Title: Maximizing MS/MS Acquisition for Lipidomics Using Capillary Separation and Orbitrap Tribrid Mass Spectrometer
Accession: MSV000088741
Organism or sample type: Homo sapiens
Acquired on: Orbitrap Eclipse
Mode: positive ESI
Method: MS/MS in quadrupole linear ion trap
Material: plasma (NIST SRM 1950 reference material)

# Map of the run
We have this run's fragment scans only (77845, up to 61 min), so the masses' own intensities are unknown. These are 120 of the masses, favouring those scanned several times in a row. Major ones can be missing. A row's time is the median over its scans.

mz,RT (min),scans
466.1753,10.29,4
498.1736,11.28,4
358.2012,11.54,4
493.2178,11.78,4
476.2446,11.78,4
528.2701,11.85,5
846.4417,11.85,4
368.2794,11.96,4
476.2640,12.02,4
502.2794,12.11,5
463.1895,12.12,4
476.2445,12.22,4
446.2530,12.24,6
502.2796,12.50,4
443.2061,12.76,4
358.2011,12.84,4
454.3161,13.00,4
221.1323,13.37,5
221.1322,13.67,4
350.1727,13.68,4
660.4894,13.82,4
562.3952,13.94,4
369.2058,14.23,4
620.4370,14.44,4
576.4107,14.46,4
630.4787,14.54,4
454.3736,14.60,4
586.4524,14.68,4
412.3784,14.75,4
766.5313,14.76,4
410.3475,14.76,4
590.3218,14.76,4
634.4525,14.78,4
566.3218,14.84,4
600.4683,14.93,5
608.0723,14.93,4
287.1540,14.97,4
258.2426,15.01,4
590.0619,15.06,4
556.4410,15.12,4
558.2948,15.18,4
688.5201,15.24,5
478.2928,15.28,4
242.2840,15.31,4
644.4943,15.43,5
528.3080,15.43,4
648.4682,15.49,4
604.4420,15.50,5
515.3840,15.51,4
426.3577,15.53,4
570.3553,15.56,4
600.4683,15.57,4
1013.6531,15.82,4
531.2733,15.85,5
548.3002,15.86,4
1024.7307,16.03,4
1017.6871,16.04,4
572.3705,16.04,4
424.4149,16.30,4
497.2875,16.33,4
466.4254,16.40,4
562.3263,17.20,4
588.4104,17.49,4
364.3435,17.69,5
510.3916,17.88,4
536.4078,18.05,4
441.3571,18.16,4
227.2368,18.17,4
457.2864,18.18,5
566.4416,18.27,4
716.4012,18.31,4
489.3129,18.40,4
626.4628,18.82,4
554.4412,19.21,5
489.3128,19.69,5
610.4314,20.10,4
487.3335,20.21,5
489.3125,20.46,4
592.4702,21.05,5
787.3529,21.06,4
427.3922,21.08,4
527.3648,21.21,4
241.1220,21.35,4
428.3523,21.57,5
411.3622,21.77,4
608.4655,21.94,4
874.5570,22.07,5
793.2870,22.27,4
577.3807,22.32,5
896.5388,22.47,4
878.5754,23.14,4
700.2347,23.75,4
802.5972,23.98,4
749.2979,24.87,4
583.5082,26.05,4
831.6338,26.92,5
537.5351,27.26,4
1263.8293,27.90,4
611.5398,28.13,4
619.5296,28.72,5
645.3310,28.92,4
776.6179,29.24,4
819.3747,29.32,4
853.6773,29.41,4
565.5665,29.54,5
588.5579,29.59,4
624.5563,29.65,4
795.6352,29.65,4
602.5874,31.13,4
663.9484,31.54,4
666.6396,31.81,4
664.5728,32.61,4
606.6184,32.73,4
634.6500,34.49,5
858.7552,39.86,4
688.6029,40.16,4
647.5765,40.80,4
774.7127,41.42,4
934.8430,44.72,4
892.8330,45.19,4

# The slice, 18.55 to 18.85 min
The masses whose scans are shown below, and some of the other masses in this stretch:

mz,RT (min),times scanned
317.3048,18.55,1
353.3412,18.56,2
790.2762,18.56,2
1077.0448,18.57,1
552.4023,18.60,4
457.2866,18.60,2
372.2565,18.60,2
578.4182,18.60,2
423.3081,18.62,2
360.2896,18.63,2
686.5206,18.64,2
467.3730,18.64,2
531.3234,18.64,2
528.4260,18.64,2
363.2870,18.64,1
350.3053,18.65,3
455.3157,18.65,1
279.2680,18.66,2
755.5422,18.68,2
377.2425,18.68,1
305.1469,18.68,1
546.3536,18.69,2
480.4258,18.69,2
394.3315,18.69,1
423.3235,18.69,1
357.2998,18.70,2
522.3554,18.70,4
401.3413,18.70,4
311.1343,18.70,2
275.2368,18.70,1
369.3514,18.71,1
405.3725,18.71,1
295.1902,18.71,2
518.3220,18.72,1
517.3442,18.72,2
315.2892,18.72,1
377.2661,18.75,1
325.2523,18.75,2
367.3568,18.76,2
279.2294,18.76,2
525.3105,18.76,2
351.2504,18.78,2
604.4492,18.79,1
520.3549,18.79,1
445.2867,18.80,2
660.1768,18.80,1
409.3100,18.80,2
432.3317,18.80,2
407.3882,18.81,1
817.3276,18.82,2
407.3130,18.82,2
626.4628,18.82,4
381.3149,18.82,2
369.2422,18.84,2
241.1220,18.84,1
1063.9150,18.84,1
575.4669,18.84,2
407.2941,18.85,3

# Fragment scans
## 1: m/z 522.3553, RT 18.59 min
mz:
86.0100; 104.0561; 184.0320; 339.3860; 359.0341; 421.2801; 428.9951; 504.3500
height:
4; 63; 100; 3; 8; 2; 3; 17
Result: Composition C26H53NO7P+; not identified further. This scan alone may not settle the call.

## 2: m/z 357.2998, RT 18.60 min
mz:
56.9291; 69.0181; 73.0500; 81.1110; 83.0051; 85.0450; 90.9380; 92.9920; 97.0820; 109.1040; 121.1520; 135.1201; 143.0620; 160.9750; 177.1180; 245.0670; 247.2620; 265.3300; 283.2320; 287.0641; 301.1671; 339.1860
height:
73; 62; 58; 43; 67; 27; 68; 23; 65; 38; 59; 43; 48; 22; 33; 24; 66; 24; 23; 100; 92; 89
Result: Best ion formula, uncertain: C21H41O4+. This scan alone may not settle the call. Some main peaks are unassigned, so the spectrum may be mixed.

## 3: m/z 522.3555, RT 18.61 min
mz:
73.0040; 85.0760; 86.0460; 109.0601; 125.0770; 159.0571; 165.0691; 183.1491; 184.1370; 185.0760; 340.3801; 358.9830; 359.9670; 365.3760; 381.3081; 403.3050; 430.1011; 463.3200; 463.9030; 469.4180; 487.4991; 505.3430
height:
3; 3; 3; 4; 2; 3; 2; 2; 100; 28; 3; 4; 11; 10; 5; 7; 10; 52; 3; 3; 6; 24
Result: Composition C26H53NO7P+; not identified further. This scan alone may not settle the call.

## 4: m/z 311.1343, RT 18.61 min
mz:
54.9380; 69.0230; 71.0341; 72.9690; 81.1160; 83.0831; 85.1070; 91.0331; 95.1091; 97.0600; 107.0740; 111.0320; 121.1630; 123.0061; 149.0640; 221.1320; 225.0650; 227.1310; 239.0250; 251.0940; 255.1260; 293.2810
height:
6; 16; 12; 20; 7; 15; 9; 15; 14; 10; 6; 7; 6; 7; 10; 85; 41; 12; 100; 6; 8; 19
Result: Likely siloxane background ion. This scan alone may not settle the call. Confidence 0.93.

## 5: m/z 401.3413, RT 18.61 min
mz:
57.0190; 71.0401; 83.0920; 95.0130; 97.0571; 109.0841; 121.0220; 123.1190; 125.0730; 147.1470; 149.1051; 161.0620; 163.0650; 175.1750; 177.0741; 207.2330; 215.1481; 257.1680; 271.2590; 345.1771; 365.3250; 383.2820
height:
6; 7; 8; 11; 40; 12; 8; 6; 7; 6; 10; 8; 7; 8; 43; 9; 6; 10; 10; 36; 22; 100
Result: Best ion formula, uncertain: C27H45O2+. Some main peaks are unassigned, so the spectrum may be mixed.

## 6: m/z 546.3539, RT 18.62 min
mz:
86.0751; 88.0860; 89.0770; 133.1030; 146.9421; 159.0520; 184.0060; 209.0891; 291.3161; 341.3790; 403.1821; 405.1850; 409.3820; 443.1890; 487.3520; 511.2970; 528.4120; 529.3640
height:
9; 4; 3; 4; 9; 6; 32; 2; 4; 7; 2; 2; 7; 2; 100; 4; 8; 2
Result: Ion C26H54NNaO7P+, likely [M+Na]+ of C26H54NO7P; structure open. Confidence 0.87. Class: Glycerophospholipids. This scan alone may not settle the call.
Annotated peaks:
  487.3520: C25H53NaO5P+ (loss of CHNO2)

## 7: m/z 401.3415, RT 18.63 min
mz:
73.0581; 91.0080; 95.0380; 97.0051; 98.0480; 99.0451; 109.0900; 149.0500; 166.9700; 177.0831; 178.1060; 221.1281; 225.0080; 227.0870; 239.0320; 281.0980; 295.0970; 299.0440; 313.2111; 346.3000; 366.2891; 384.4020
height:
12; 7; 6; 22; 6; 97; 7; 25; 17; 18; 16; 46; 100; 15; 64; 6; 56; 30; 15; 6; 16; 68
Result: Composition C27H45O2+; not identified further. This scan alone may not settle the call. Some main peaks are unassigned, so the spectrum may be mixed.

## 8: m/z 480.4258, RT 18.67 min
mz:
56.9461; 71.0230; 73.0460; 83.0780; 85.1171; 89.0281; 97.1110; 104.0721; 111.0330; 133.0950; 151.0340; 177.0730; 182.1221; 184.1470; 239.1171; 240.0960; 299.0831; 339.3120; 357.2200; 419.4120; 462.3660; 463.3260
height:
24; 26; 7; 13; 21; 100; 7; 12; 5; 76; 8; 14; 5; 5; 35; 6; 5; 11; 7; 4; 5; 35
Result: Composition C26H58NO6+; not identified further. This scan alone may not settle the call. Some main peaks are unassigned, so the spectrum may be mixed.

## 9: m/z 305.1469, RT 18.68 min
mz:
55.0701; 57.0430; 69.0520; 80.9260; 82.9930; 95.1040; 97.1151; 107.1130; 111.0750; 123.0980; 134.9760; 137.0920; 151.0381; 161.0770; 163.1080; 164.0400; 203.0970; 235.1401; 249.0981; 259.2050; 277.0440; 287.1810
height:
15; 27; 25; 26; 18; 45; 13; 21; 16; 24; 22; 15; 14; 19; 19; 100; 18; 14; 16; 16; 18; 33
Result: Best ion formula, uncertain: C14H22N2NaO4+. Another ion of the same compound would help confirm this. Some main peaks are unassigned, so the spectrum may be mixed.

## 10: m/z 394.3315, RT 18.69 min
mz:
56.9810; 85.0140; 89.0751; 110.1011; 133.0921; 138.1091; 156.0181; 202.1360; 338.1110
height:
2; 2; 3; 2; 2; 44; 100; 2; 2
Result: Best ion formula, uncertain: C24H44NO3+. Some main peaks are unassigned, so the spectrum may be mixed.

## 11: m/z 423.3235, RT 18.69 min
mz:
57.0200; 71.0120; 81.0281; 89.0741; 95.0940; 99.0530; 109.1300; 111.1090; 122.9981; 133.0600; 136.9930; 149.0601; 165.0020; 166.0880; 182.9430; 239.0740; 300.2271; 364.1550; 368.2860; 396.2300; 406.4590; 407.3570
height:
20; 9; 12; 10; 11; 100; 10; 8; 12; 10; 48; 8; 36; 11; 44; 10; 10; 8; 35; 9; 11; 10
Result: Composition C27H44NaO2+; not identified further. Another ion of the same compound would help confirm this. Some main peaks are unassigned, so the spectrum may be mixed.

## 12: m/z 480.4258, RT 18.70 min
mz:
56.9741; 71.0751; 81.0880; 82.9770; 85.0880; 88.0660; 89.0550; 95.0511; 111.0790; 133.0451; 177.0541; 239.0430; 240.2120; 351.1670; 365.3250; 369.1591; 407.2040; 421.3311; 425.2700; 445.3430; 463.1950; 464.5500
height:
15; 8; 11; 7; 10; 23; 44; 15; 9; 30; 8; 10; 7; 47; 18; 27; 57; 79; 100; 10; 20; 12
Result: Composition C26H58NO6+; not identified further. This scan alone may not settle the call. Some main peaks are unassigned, so the spectrum may be mixed.

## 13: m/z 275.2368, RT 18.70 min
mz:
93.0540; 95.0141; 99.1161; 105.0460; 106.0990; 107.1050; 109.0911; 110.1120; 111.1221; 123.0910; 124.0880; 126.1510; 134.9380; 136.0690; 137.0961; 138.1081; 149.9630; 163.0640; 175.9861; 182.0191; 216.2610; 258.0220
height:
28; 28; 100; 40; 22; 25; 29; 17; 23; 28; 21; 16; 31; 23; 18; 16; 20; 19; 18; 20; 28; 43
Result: Best ion formula, uncertain: C19H31O+. Some main peaks are unassigned, so the spectrum may be mixed.

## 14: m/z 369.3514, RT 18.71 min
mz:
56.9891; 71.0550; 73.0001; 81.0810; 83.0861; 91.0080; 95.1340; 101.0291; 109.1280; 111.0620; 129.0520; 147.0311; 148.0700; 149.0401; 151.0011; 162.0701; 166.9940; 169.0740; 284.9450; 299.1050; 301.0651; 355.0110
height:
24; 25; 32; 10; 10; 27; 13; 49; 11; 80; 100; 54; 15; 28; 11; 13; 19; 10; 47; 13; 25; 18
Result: No annotation.

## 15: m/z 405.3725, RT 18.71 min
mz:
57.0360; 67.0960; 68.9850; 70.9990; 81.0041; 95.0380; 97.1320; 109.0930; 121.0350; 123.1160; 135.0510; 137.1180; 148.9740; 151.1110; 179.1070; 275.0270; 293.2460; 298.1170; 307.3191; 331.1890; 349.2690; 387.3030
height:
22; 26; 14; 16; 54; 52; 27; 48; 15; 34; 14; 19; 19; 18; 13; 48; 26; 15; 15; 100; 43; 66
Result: Unassigned.

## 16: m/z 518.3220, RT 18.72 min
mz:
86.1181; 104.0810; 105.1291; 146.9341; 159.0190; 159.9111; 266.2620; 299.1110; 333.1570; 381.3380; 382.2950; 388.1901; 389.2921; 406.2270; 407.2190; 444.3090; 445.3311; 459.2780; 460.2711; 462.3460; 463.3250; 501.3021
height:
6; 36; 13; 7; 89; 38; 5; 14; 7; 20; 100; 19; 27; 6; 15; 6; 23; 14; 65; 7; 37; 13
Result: Best ion formula, uncertain: C24H50NNaO7P+. This scan alone may not settle the call.

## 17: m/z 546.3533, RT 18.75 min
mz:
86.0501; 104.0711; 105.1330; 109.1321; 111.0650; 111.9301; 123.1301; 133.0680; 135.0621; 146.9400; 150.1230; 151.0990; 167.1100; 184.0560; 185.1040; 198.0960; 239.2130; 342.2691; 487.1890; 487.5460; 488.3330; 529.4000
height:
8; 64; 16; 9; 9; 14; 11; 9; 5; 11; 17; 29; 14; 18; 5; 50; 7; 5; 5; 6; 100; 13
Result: Composition C26H54NNaO7P+; not identified further. This scan alone may not settle the call. Some main peaks are unassigned, so the spectrum may be mixed.

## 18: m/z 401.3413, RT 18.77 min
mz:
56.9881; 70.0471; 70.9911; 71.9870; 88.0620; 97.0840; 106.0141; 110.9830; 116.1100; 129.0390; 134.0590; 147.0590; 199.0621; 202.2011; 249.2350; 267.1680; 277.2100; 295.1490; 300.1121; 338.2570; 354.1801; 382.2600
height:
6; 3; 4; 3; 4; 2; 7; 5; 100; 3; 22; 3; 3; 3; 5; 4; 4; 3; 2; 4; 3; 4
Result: Composition C27H45O2+; not identified further. This scan alone may not settle the call. Some main peaks are unassigned, so the spectrum may be mixed.

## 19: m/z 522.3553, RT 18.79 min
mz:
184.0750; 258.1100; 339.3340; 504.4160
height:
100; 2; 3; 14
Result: Composition C26H53NO7P+; not identified further. Confidence 0.94.
Annotated peaks:
  184.0750: C12H10NO+

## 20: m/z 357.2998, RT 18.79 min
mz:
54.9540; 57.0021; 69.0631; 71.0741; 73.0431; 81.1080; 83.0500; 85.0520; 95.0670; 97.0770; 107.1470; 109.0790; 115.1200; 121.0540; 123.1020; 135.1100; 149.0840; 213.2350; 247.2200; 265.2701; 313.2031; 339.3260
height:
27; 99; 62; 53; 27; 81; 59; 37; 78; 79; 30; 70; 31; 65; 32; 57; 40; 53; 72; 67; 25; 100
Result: Best ion formula, uncertain: C21H41O4+. This scan alone may not settle the call. Some main peaks are unassigned, so the spectrum may be mixed.

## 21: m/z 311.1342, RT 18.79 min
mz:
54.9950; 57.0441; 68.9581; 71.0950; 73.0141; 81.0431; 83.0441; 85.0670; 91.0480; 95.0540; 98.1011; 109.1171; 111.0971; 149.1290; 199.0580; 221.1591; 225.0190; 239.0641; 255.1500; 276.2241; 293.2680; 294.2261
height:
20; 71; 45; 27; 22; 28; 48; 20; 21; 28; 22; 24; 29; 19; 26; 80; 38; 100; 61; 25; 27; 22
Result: Likely siloxane background ion. This scan alone may not settle the call. Confidence 0.93.

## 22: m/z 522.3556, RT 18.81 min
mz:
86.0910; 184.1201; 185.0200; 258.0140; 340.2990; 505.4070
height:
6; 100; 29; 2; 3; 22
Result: Composition C26H53NO7P+; not identified further. This scan alone may not settle the call. Some main peaks are unassigned, so the spectrum may be mixed.

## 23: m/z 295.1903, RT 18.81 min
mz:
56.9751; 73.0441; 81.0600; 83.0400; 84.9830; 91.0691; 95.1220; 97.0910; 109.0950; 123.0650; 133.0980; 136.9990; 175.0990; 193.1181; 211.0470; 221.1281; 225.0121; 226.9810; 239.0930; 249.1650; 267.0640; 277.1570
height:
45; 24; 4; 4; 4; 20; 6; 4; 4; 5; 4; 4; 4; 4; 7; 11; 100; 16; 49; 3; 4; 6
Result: Best ion formula, uncertain: C17H27O4+. Another ion of the same compound would help confirm this. Some main peaks are unassigned, so the spectrum may be mixed.

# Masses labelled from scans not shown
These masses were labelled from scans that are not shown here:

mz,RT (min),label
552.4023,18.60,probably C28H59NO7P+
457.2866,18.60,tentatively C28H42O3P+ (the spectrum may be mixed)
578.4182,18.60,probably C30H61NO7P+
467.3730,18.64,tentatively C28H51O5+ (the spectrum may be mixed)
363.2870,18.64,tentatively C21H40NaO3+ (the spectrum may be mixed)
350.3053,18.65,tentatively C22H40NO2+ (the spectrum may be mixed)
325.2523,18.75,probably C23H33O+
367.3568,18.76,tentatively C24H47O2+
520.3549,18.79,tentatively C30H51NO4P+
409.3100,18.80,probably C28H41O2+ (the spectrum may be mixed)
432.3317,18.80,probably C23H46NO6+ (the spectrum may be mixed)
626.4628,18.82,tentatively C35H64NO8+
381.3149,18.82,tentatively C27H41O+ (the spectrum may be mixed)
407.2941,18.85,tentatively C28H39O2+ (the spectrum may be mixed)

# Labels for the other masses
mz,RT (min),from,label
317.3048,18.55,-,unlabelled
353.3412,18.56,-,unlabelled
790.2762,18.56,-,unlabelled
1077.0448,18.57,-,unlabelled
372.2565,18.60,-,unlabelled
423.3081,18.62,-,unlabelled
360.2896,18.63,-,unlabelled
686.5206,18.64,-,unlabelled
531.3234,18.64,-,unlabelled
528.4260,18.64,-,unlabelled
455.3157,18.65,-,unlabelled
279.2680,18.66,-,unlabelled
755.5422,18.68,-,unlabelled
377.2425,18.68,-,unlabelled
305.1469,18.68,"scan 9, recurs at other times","tentatively C14H22N2NaO4+ (the spectrum may be mixed) (perhaps background, or a peak's tail)"
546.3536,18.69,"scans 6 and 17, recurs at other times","probably C26H54NO7P [M+Na]+ (perhaps background, or a peak's tail)"
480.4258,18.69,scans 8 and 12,probably C26H58NO6+ (the spectrum may be mixed)
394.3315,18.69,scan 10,tentatively C24H44NO3+ (the spectrum may be mixed)
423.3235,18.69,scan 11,probably C27H44NaO2+ (the spectrum may be mixed)
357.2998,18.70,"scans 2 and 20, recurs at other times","tentatively C21H41O4+ (the spectrum may be mixed) (perhaps background, or a peak's tail)"
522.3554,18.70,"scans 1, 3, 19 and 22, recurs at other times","probably C26H53NO7P+ (perhaps background, or a peak's tail)"
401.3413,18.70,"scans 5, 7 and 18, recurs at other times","tentatively C27H45O2+ (the spectrum may be mixed) (perhaps background, or a peak's tail)"
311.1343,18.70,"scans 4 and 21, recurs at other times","probably a siloxane background ion (perhaps background, or a peak's tail)"
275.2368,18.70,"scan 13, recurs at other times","tentatively C19H31O+ (the spectrum may be mixed) (perhaps background, or a peak's tail)"
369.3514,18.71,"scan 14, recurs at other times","unlabelled (perhaps background, or a peak's tail)"
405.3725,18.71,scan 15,unlabelled
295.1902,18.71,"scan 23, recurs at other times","tentatively C17H27O4+ (the spectrum may be mixed) (perhaps background, or a peak's tail)"
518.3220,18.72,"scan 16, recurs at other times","tentatively C24H50NNaO7P+ (perhaps background, or a peak's tail)"
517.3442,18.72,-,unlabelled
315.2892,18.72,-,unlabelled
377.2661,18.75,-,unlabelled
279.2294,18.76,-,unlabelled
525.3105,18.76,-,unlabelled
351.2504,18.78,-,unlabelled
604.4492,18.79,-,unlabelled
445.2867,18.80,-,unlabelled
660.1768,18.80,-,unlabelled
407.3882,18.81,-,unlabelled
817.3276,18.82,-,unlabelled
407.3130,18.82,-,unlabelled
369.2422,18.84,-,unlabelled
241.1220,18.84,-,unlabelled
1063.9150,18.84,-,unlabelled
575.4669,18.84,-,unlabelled